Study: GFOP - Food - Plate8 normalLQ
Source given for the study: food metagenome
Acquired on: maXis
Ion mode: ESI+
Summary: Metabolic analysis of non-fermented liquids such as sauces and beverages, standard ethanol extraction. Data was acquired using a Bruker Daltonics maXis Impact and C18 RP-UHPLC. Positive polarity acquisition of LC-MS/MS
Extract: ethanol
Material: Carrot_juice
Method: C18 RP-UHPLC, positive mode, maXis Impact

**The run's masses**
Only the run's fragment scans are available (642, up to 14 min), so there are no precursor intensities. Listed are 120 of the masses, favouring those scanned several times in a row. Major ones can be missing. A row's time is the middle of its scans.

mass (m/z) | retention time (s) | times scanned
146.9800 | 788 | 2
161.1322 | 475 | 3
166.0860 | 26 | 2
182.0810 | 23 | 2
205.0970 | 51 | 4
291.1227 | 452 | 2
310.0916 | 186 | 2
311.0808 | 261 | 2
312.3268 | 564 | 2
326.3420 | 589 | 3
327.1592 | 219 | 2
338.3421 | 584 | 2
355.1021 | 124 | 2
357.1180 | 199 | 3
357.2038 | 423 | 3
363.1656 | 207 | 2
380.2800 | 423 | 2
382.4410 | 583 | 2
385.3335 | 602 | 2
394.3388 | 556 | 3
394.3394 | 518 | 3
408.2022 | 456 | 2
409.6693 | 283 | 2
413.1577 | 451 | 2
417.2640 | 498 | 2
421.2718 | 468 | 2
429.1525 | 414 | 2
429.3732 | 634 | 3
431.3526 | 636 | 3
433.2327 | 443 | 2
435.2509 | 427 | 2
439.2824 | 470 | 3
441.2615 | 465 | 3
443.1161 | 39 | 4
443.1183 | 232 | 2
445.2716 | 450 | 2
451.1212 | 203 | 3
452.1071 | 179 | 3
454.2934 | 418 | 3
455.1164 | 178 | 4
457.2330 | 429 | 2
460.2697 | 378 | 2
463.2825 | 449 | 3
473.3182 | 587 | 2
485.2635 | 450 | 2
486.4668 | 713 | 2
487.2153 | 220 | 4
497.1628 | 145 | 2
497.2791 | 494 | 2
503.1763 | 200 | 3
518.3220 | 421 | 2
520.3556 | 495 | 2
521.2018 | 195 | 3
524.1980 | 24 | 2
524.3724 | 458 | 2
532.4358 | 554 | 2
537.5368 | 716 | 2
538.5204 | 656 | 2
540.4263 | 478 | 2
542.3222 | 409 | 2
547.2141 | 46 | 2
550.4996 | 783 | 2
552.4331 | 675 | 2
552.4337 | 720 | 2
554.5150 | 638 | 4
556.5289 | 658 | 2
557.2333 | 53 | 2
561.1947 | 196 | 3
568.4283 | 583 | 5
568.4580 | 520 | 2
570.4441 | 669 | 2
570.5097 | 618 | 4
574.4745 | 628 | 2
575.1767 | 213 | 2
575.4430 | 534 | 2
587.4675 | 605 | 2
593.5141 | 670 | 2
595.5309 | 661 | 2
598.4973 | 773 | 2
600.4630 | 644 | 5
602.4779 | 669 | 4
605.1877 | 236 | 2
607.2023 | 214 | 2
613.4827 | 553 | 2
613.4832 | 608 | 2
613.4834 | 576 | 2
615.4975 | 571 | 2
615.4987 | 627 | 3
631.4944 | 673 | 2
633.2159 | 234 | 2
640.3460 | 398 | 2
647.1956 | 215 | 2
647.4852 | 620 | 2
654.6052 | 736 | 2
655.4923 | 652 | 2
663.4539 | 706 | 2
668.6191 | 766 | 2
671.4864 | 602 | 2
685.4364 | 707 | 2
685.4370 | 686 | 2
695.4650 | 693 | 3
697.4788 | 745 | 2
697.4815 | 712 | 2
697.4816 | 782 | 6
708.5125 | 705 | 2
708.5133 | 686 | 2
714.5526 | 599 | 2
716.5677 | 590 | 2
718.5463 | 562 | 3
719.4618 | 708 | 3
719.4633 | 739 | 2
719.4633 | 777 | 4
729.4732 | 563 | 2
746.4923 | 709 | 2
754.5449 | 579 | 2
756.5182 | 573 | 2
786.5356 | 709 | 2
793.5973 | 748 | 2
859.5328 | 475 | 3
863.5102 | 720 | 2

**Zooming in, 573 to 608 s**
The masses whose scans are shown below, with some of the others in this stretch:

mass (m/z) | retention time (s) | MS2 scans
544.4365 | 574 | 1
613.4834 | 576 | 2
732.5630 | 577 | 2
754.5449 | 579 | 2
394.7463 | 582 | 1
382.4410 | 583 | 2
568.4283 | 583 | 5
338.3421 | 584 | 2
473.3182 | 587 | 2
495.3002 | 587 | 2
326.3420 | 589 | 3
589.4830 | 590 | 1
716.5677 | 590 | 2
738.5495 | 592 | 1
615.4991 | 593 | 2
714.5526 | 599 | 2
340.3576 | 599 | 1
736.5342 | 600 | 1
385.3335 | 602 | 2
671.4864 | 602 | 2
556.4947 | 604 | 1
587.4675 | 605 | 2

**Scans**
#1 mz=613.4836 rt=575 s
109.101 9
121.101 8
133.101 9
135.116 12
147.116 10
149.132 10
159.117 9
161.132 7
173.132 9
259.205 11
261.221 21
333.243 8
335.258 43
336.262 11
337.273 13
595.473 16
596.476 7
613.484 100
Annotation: C39H65O5+; most likely C39H64O5 as [M+H]+. No structure assigned. Confidence 0.95. Likely class: Glycerolipids.

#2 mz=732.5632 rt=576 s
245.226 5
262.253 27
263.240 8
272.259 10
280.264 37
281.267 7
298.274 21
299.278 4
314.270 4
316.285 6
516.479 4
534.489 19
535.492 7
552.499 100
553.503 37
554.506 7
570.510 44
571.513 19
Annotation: C40H78NO10+; most likely C40H77NO10 as [M+H]+. No structure assigned. Confidence 0.99. Likely class: Sphingolipids.

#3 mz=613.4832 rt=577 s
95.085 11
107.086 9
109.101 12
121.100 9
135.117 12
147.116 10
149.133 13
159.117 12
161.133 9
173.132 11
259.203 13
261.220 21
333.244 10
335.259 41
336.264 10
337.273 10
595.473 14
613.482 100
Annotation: C39H65O5+; most likely C39H64O5 as [M+H]+. No structure assigned. Confidence 0.94. Likely class: Glycerolipids.

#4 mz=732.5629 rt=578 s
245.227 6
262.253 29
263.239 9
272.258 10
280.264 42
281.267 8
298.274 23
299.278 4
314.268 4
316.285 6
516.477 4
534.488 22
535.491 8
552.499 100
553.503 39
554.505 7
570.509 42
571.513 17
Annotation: C40H78NO10+; most likely C40H77NO10 as [M+H]+. No structure assigned. Confidence 0.99. Likely class: Sphingolipids.

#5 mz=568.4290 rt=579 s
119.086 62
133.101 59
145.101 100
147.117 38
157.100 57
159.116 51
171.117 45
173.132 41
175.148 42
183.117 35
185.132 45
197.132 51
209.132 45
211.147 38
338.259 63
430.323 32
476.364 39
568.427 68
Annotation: Fragments with one fitting formula: 159.116 C12H15+, 157.100 C12H13+, 145.101 C11H13+, 133.101 C10H13+, 119.086 C9H11+.

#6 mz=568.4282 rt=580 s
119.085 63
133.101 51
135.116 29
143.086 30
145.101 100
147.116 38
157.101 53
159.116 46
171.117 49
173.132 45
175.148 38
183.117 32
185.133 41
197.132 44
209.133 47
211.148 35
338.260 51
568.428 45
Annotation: Fragments with one fitting formula: 171.117 C13H15+, 157.101 C12H13+, 145.101 C11H13+, 133.101 C10H13+, 119.085 C9H11+. Candidate ion formulas, none certain: C36H59NO2P+, score 0.14.

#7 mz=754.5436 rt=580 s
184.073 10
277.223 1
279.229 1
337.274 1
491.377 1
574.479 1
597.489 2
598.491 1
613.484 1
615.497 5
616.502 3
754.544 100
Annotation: Elutes with scan 2, and together they fit one molecule, C40H77NO10, as [M+H]+ there and [M+Na]+ here. From this scan alone: Candidate ion formulas, none certain: C40H77NNaO10+, score 0.37.

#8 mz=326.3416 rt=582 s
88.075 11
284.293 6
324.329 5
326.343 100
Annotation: Neutral losses: C3H6 to 284.293. Ion formula C21H44NO+; adduct and structure open. This scan alone may not settle the call. Confidence 0.97.
Candidates for C21H43NO [M+H]+, with the chance of each: 0.11 16-methyl-N-propan-2-ylheptadecanamide, CC(C)CCCCCCCCCCCCCCC(=O)NC(C)C; 0.07 N-propan-2-yloctadecanamide, CCCCCCCCCCCCCCCCCC(=O)NC(C)C; 0.82 other

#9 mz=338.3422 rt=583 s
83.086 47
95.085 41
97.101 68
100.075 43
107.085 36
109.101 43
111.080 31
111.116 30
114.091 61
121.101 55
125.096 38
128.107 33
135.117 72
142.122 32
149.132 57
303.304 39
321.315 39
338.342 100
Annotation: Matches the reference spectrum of FA 22:1 amide: C22H43NO, ion [M+H]+. Class: fatty acid amide.

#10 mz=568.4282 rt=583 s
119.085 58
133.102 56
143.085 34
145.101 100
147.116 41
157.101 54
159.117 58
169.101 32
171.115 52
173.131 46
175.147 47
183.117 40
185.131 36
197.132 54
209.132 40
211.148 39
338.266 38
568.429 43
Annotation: Fragments with one fitting formula: 159.117 C12H15+, 157.101 C12H13+, 145.101 C11H13+, 133.102 C10H13+, 119.085 C9H11+.

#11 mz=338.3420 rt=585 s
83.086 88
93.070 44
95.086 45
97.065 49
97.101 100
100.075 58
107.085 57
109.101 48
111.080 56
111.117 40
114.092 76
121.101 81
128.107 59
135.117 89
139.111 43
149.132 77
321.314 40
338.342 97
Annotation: Neutral losses: NH3 to 321.314. C22H44NO+; most likely C22H43NO as [M+H]+. No structure assigned. Confidence 0.97. Likely class: Fatty Acyls.

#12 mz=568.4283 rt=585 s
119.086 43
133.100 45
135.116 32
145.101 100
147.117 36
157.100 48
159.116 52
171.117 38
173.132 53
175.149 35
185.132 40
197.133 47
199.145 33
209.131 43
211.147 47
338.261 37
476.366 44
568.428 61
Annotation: Fragments with one fitting formula: 173.132 C13H17+, 171.117 C13H15+, 157.100 C12H13+, 145.101 C11H13+, 119.086 C9H11+.

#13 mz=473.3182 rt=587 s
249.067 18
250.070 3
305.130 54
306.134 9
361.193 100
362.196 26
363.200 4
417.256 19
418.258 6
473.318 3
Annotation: C29H46O3P+; most likely C29H45O3P as [M+H]+. No structure assigned. Confidence 0.94. Likely class: Benzene and substituted derivatives.
Candidates for C29H45O3P [M+H]+, with the chance of each: 0.25 CC(C)(C)c1ccc(OP(C)(=O)Oc2ccc(C(C)(C)C)cc2C(C)(C)C)c(C(C)(C)C)c1; 0.14 bis(2,4-ditert-butylphenyl) methyl phosphite, COP(Oc1ccc(C(C)(C)C)cc1C(C)(C)C)Oc1ccc(C(C)(C)C)cc1C(C)(C)C; 0.11 Cc1cc(C(C)(C)C)c(OP(O)Oc2ccc(C(C)(C)C)cc2C(C)(C)C)c(C(C)(C)C)c1; 0.50 other

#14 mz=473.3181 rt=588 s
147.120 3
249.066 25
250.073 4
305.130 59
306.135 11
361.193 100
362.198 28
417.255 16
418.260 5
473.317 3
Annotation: C29H46O3P+; most likely C29H45O3P as [M+H]+. No structure assigned. Confidence 0.94. Likely class: Benzene and substituted derivatives.
Candidates for C29H45O3P [M+H]+, with the chance of each: 0.25 CC(C)(C)c1ccc(OP(C)(=O)Oc2ccc(C(C)(C)C)cc2C(C)(C)C)c(C(C)(C)C)c1; 0.14 bis(2,4-ditert-butylphenyl) methyl phosphite, COP(Oc1ccc(C(C)(C)C)cc1C(C)(C)C)Oc1ccc(C(C)(C)C)cc1C(C)(C)C; 0.11 Cc1cc(C(C)(C)C)c(OP(O)Oc2ccc(C(C)(C)C)cc2C(C)(C)C)c(C(C)(C)C)c1; 0.50 other

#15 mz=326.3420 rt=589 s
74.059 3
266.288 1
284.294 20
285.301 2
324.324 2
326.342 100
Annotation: Ion formula C21H44NO+; adduct and structure open. Confidence 0.99.
Candidates for C21H43NO [M+H]+, with the chance of each: 0.12 16-methyl-N-propan-2-ylheptadecanamide, CC(C)CCCCCCCCCCCCCCC(=O)NC(C)C; 0.08 N-propan-2-yloctadecanamide, CCCCCCCCCCCCCCCCCC(=O)NC(C)C; 0.80 other

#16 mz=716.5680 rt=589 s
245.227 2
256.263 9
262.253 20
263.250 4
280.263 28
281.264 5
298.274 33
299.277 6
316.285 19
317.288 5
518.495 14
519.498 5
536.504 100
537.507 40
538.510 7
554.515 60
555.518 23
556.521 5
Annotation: C40H78NO9+; most likely C40H77NO9 as [M+H]+. No structure assigned. Confidence 0.99. Likely class: Fatty Acyls.

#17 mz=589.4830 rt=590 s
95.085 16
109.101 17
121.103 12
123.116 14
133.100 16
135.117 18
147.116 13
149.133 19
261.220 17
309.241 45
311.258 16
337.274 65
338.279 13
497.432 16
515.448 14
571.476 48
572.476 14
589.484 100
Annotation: C37H65O5+; most likely C37H64O5 as [M+H]+. No structure assigned. Confidence 0.98. Likely class: Glycerolipids.

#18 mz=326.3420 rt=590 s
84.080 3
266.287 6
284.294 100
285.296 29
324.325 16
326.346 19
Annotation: C21H44NO+; most likely C21H43NO as [M+H]+. No structure assigned. Confidence 0.97. Likely class: Fatty Acyls.
Candidates for C21H43NO [M+H]+, with the chance of each: 0.33 N-propan-2-yloctadecanamide, CCCCCCCCCCCCCCCCCC(=O)NC(C)C; 0.03 16-methyl-N-propan-2-ylheptadecanamide, CC(C)CCCCCCCCCCCCCCC(=O)NC(C)C; 0.64 other

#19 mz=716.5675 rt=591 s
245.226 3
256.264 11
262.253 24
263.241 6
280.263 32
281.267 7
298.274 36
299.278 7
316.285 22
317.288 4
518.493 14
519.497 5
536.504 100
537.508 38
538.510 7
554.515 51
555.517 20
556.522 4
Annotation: C40H78NO9+; most likely C40H77NO9 as [M+H]+. No structure assigned. Confidence 0.99. Likely class: Fatty Acyls.

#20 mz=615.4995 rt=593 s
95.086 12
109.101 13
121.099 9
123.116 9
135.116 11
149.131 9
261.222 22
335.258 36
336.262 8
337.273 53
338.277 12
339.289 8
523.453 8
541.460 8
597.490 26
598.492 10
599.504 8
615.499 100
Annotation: Tentative composition C39H67O5+.

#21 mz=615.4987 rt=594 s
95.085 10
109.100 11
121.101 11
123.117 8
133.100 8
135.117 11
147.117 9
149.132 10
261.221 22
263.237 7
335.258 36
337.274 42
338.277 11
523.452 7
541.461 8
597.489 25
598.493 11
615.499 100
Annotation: Tentative composition C39H67O5+.

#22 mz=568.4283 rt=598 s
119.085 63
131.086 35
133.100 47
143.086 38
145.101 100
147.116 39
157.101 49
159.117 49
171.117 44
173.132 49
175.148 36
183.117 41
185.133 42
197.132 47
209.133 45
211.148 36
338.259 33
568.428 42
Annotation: Fragments with one fitting formula: 173.132 C13H17+, 159.117 C12H15+, 157.101 C12H13+, 145.101 C11H13+, 119.085 C9H11+. Candidate ion formulas, none certain: C36H59NO2P+, score 0.12.

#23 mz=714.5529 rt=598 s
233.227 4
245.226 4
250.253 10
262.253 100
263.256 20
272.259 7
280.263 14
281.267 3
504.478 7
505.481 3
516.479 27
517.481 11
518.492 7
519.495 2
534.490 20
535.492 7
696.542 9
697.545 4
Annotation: Neutral losses: C6H12O6 to 534.490. A weak lead: HexCer 34:2;O3, C40H75NO9, [M+H]+. Confidence 0.53.

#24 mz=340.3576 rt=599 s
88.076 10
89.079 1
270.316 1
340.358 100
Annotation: Ion formula C22H46NO+; adduct and structure open. Confidence 0.99.
Candidates for C22H45NO [M+H]+, with the chance of each: 0.05 Docosanamide, CCCCCCCCCCCCCCCCCCCCCC(N)=O; 0.03 N-octadecylbutanamide, CCCCCCCCCCCCCCCCCCNC(=O)CCC; 0.03 4-(16-methylheptadecyl)morpholine, CC(C)CCCCCCCCCCCCCCCN1CCOCC1; 0.89 other

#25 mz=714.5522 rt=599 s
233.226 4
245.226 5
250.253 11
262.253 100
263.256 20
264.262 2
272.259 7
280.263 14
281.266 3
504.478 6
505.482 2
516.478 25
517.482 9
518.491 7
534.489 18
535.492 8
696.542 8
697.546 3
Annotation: Neutral losses: C6H12O6 to 534.489. A weak lead: HexCer 34:2;O3, C40H75NO9, [M+H]+. Confidence 0.53.

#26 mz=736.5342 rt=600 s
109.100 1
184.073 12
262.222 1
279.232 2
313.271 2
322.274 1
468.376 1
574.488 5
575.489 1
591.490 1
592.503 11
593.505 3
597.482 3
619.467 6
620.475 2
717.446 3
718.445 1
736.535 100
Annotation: Comes out with scan 23, and together they fit one molecule, C40H75NO9, as [M+H]+ there and [M+Na]+ here. Going by this scan only: Unknown.

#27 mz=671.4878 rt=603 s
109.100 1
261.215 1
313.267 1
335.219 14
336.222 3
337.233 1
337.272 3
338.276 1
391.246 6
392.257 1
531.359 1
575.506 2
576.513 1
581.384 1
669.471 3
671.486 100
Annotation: Tentative composition C39H68NaO7+.

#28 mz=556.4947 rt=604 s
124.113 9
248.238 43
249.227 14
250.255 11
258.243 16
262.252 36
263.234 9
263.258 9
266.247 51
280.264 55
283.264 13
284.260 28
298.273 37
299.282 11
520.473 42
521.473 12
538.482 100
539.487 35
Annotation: Neutral losses: H2O to 538.482, 2 H2O to 520.473. C33H66NO5+; most likely C33H65NO5 as [M+H]+. No structure assigned. Confidence 0.83. Likely class: Sphingolipids.

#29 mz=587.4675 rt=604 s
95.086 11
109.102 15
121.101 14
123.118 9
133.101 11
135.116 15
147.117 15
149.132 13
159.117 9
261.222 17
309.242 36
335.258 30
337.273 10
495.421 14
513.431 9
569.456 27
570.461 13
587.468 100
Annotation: Ion formula C37H63O5+; adduct and structure open. Confidence 0.98. Likely class: Glycerolipids.

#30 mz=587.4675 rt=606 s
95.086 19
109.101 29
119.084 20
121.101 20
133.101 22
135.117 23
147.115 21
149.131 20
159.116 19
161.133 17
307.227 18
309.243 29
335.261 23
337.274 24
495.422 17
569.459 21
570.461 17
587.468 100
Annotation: Ion formula C37H63O5+; adduct and structure open. Confidence 0.98. Likely class: Glycerolipids.

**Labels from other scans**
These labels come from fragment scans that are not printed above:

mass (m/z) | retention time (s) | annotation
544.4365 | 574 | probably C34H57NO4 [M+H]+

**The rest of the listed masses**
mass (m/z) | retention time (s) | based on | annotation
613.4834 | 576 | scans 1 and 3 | probably C39H64O5 [M+H]+
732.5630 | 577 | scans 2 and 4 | probably C40H77NO10 [M+H]+
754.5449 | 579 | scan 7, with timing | probably [M+Na]+ of the molecule that gives 732.5630 (C40H77NO10)
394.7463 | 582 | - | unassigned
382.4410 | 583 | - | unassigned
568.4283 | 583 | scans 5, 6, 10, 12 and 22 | unassigned
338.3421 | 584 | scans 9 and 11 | putatively FA 22:1 amide, C22H43NO [M+H]+, usually a lab contaminant
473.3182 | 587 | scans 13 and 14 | probably C29H45O3P [M+H]+
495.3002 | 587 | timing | probably [M+Na]+ of the molecule that gives 473.3182 (C29H45O3P)
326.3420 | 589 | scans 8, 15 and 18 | probably C21H43NO [M+H]+
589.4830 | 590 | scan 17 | probably C37H64O5 [M+H]+
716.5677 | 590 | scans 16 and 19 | probably C40H77NO9 [M+H]+
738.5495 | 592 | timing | probably [M+Na]+ of the molecule that gives 716.5677 (C40H77NO9)
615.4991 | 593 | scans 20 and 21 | tentatively C39H67O5+
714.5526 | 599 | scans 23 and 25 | tentatively HexCer 34:2;O3, C40H75NO9 [M+H]+
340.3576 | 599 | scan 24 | C22H46NO+
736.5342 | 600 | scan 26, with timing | probably [M+Na]+ of the molecule that gives 714.5526 (tentatively HexCer 34:2;O3)
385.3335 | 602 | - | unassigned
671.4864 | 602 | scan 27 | tentatively C39H68NaO7+
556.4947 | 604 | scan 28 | probably C33H65NO5 [M+H]+
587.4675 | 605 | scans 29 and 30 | C37H63O5+

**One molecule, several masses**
- At 577 s, 2 masses probably come from one molecule, C40H77NO10: 732.5630 [M+H]+ and 754.5449 [M+Na]+.
- At 587 s, 2 masses probably come from one molecule, C29H45O3P: 473.3182 [M+H]+ and 495.3002 [M+Na]+.
- At 590 s, 2 masses probably come from one molecule, C40H77NO9: 716.5677 [M+H]+ and 738.5495 [M+Na]+.
- At 599 s, 2 masses probably come from one molecule, tentatively HexCer 34:2;O3 (C40H75NO9): 714.5526 [M+H]+ and 736.5342 [M+Na]+.